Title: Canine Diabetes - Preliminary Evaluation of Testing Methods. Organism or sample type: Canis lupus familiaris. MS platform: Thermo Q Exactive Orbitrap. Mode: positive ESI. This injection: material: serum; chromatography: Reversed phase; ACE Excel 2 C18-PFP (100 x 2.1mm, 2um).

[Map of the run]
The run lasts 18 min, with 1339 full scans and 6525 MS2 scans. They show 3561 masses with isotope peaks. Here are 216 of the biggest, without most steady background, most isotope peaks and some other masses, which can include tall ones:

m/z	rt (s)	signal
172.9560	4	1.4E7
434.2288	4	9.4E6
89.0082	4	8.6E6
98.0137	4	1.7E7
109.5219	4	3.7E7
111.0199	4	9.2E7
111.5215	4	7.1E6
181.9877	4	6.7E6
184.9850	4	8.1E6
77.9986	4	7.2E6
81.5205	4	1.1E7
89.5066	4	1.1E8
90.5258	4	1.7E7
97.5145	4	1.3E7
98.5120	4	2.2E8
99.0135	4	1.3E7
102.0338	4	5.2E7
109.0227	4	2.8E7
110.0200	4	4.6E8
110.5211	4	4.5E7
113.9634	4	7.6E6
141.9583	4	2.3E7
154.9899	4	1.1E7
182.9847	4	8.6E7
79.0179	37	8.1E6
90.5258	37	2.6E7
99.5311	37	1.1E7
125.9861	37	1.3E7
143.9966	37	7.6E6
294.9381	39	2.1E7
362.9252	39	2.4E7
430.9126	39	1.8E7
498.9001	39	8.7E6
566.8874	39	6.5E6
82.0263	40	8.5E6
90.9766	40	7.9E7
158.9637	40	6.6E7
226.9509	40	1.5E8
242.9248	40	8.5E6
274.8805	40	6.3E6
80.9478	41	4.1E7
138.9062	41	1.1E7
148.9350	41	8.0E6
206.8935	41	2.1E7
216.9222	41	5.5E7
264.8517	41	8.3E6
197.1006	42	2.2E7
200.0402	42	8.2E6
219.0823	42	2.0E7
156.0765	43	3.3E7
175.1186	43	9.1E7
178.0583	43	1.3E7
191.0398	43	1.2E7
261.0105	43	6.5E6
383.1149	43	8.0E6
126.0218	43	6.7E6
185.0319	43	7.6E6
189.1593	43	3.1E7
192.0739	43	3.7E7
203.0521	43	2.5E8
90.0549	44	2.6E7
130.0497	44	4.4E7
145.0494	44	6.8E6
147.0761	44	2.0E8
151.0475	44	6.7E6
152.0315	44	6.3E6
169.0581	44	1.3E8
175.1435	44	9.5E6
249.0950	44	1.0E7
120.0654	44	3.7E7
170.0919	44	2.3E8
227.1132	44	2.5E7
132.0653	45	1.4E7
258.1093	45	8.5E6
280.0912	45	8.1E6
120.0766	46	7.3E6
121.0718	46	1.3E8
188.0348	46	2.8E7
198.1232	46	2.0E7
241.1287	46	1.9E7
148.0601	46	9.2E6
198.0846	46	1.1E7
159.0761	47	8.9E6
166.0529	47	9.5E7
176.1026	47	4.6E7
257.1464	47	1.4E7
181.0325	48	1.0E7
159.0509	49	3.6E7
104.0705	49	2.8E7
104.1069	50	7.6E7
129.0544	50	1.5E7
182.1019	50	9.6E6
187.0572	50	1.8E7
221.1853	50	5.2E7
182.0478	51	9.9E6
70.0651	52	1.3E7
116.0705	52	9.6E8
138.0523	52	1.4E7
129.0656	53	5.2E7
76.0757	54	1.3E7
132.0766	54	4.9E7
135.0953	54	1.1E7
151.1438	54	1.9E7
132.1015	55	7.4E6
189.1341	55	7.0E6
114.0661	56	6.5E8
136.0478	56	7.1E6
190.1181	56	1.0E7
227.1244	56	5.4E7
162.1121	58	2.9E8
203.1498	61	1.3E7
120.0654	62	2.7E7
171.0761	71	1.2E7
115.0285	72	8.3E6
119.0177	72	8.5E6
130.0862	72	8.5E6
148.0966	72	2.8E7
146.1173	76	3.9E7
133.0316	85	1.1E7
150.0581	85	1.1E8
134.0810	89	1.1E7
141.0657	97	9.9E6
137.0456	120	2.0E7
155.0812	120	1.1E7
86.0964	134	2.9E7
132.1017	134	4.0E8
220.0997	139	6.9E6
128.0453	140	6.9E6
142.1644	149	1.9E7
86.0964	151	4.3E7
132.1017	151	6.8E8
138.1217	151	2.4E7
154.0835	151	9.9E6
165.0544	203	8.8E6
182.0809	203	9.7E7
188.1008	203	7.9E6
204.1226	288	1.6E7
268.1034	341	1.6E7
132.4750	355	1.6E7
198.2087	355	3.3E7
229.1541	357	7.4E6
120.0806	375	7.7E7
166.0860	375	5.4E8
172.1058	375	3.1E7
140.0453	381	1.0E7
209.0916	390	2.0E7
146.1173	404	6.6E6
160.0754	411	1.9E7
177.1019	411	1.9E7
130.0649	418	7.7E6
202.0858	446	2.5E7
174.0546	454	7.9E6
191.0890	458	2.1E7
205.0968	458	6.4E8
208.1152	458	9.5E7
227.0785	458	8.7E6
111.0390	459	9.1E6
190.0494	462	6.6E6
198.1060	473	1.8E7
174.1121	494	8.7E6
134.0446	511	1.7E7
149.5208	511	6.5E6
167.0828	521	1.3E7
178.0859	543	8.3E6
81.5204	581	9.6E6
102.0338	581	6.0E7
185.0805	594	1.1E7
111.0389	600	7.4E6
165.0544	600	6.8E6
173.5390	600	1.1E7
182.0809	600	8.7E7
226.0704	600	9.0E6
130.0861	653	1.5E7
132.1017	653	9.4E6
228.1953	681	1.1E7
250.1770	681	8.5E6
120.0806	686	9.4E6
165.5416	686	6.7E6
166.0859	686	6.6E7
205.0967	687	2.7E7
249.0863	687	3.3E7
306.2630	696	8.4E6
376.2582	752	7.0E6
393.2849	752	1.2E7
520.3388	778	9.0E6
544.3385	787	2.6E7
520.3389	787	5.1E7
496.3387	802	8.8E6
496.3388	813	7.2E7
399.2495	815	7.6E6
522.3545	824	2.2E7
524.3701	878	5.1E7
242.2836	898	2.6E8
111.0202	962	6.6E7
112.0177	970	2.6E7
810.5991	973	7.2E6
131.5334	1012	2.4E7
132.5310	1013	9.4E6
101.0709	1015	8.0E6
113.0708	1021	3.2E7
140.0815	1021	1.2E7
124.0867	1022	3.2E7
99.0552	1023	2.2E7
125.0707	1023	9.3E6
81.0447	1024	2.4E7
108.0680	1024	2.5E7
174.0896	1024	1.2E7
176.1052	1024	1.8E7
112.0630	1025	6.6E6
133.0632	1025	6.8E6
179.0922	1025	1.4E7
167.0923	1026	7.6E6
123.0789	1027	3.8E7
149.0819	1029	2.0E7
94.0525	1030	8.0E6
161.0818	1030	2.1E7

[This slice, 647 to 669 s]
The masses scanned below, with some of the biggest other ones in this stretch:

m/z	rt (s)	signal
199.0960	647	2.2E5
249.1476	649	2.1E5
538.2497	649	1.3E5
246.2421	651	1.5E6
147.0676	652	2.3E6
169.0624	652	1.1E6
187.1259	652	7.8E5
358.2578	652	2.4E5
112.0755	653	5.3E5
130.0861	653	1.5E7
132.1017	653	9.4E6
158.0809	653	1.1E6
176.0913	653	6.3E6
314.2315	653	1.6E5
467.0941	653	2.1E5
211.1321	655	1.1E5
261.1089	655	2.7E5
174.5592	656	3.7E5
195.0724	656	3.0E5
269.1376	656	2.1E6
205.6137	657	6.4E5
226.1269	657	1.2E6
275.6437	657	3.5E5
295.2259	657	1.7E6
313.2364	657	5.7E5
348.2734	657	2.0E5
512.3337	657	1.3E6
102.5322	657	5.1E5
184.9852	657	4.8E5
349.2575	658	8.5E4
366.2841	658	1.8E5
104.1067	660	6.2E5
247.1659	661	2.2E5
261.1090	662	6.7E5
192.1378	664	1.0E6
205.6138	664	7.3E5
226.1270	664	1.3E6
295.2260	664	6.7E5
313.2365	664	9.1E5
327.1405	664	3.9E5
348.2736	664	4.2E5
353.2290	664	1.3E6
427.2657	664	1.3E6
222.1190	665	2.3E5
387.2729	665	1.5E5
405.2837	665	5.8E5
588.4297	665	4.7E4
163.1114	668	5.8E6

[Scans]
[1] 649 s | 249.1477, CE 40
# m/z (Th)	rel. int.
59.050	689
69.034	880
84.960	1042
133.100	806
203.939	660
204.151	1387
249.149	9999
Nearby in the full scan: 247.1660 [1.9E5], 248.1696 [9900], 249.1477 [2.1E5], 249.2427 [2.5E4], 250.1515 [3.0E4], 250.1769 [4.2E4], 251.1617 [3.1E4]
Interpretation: Best ion formula, uncertain: C15H21O3+.

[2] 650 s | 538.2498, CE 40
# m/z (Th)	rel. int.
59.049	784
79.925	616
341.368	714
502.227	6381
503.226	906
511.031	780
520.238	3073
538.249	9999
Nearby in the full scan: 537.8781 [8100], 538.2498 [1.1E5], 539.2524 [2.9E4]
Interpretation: Tentative formulas, best first: C23H40NO13+ 0.63. If right, neutral C23H39NO13, [M+H]+.

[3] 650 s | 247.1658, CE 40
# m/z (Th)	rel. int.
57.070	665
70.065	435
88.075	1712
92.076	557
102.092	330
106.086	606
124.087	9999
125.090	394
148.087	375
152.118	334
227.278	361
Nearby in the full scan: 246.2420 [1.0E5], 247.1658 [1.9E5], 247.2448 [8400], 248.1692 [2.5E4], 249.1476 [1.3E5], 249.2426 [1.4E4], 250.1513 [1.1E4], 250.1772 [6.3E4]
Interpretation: The ion is C12H19N6+.

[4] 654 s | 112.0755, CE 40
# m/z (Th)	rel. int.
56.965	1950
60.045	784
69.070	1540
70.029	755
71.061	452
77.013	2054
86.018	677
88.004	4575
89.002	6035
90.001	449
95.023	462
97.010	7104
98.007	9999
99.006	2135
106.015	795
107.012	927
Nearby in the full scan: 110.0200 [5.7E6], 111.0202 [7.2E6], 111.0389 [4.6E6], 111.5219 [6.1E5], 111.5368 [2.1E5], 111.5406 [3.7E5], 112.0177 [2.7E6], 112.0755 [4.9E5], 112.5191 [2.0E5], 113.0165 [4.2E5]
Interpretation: The ion is C6H10NO+. This ion alone may not settle the call. Some main peaks are unassigned, so the spectrum may be mixed. The spectrum may be mixed.

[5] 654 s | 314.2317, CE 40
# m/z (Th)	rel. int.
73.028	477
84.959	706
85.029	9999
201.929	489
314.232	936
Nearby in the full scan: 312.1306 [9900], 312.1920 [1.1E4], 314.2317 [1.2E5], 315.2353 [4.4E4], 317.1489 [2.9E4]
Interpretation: Best ion formula, uncertain: C17H32NO4+. Likely class: Fatty Acyls.

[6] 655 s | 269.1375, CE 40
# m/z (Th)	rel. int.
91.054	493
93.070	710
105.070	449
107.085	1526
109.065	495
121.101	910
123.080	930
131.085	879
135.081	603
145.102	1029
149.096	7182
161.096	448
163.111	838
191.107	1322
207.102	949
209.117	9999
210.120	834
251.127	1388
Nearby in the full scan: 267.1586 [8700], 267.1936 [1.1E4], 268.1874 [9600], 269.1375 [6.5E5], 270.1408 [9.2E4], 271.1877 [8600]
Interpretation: The ion is C14H21O5+.

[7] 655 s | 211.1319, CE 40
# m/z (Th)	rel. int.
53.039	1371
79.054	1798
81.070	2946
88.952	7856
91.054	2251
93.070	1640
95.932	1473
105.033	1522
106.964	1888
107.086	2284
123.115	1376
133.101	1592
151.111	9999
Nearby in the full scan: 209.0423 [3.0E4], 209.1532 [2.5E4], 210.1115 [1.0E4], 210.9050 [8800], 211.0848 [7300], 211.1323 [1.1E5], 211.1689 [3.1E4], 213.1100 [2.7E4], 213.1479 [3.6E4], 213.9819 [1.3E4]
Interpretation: The ion is C12H19O3+.

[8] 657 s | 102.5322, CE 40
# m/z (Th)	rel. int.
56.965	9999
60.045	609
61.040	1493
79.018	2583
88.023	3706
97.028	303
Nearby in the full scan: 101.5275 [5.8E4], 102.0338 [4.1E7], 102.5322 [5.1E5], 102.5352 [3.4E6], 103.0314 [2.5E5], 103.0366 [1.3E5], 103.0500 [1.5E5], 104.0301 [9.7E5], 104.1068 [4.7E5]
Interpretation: No annotation. The spectrum may be mixed.

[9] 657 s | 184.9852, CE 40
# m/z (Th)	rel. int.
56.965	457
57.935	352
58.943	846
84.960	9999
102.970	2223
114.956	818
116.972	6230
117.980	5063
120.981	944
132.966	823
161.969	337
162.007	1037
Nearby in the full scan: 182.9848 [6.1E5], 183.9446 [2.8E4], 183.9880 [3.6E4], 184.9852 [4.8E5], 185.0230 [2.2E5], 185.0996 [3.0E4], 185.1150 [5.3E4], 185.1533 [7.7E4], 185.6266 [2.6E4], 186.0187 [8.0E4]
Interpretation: Likely inorganic or metal-containing ion.

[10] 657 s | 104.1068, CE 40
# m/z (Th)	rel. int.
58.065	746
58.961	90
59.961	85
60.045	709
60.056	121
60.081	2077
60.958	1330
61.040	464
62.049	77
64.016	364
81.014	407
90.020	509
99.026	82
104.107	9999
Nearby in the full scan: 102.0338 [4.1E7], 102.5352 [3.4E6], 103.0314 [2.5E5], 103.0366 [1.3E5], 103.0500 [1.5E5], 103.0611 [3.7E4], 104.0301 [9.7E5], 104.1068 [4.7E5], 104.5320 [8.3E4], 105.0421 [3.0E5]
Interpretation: Mass differences fit C2H6O to 58.065. Best ion formula, uncertain: C5H14NO+. Likely class: Organonitrogen compounds. Possibly formed in the source. The spectrum may be mixed.

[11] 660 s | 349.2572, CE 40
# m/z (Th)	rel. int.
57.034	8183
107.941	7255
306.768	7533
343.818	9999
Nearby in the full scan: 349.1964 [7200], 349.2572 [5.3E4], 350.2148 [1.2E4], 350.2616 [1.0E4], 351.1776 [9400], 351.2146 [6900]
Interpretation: Best ion formula, uncertain: C18H37O6+. Some main peaks are unassigned, so the spectrum may be mixed.

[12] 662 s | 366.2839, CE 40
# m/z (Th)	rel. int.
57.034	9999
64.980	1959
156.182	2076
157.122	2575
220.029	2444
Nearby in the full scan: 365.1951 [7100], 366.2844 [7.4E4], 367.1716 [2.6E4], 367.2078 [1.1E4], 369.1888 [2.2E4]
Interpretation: Ion C18H40NO6+, likely [M+NH4]+ of C18H36O6; structure open. This scan alone may not settle the call.
Ranked candidates for C18H36O6 [M+NH4]+:
C=CCOCC(C)OCC(C)OCC(C)OCC(C)OCC(C)O: 0.33
C=CCOC(C)COC(C)COC(C)COC(C)COC(C)CO: 0.11
CC1COC(C)COC(C)COC(C)COC(C)COC(C)CO1: 0.06
something else: 0.50

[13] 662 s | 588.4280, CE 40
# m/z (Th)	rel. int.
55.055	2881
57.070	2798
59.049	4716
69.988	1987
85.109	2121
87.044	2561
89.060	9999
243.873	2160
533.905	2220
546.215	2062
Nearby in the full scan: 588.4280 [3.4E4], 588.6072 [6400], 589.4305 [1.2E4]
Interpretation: Tentative formulas, best first: C32H62NO6S+ 0.76.

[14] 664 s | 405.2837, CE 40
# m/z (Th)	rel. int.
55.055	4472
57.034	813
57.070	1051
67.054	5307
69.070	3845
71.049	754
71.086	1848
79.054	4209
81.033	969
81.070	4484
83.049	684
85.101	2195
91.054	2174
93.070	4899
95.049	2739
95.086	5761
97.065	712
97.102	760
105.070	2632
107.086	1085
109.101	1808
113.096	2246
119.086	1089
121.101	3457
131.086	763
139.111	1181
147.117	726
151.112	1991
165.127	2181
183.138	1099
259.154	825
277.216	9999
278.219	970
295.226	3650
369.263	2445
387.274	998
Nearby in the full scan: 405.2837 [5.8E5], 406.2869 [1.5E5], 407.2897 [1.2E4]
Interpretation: Ion C21H41O7+, likely [M+H]+ of C21H40O7; structure open. Likely class: Fatty Acyls.

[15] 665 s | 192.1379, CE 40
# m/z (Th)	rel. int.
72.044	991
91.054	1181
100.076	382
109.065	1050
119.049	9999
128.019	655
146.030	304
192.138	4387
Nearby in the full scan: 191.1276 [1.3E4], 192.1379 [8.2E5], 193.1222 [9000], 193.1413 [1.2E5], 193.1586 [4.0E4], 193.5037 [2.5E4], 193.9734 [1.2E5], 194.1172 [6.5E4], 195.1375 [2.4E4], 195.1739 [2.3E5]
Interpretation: The ion is C12H18NO+. Likely class: Benzene and substituted derivatives.

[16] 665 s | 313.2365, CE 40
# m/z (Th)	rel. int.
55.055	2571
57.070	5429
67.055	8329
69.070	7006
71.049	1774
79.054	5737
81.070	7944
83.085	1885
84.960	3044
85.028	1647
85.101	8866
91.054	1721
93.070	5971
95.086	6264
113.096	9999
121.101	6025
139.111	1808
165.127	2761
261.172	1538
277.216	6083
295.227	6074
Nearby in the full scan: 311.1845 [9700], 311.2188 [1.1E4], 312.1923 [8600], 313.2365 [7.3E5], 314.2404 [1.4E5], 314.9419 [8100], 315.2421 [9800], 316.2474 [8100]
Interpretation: Mass differences fit H2O to 295.227, 2 H2O to 277.216. The ion is C18H33O4+. This scan alone may not settle the call.
Ranked candidates for C18H32O4 [M+H]+:
CCCCCC(=O)CCCC(=O)CCCCCCCC(=O)O (in silico): 0.07
something else: 0.93

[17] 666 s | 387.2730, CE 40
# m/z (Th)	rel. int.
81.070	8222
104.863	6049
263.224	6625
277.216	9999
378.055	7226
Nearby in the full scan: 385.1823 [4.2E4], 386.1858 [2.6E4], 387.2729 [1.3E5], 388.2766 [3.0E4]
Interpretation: Comes out with scan 14, and together they fit one molecule, C21H40O7, as [M+H]+ there and [M+H-H2O]+ here. That would make the ion C21H39O6+.

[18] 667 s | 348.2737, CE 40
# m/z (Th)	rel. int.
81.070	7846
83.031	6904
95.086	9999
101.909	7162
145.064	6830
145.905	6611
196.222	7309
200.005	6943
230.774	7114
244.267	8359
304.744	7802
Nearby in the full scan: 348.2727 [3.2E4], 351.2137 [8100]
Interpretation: Best ion formula, uncertain: C18H38NO5+. Some main peaks are unassigned, so the spectrum may be mixed.

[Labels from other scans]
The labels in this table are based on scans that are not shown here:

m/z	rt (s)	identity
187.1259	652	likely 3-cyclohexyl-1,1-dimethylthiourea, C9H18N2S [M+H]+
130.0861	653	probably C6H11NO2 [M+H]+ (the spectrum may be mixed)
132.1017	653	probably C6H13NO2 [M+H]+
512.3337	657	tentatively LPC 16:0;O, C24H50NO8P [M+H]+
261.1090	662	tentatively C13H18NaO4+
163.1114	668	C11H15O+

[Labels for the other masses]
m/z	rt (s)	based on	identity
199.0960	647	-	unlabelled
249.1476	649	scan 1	tentatively C15H21O3+
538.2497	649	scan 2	unlabelled
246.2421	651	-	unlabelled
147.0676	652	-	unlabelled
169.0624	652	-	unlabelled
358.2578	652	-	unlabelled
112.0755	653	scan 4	probably C6H10NO+ (the spectrum may be mixed)
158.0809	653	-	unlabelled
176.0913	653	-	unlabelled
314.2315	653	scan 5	tentatively C17H32NO4+
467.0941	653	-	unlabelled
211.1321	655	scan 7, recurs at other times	C12H19O3+ (perhaps background, or a peak's tail)
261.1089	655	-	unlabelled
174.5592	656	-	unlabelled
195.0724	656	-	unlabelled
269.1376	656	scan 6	C14H21O5+
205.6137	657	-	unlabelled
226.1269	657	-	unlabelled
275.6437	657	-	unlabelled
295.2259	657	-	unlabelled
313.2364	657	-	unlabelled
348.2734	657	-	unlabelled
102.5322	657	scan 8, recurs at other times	unlabelled (perhaps background, or a peak's tail)
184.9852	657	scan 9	probably an inorganic or metal-containing ion
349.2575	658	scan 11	tentatively C18H37O6+ (the spectrum may be mixed)
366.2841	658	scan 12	probably C18H36O6 [M+NH4]+
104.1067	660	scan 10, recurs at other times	tentatively C5H14NO+ (the spectrum may be mixed) (perhaps background, or a peak's tail)
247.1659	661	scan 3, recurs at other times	C12H19N6+ (perhaps background, or a peak's tail)
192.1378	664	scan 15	C12H18NO+
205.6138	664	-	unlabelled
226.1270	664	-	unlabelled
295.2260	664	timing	probably an in-source fragment of the molecule that gives 405.2837 (C21H40O7)
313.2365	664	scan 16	probably C18H33O4+
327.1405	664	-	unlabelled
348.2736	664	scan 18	tentatively C18H38NO5+ (the spectrum may be mixed)
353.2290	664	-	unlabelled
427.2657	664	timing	probably [M+Na]+ of the molecule that gives 405.2837 (C21H40O7)
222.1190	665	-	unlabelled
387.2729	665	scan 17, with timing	probably [M+H-H2O]+ of the molecule that gives 405.2837 (C21H40O7)
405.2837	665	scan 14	probably C21H40O7 [M+H]+
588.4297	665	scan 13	unlabelled

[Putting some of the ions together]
- At 665 s, 4 masses probably come from one molecule, C21H40O7: 405.2837 [M+H]+, 427.2657 [M+Na]+, 387.2729 [M+H-H2O]+ and 295.2260 fragment.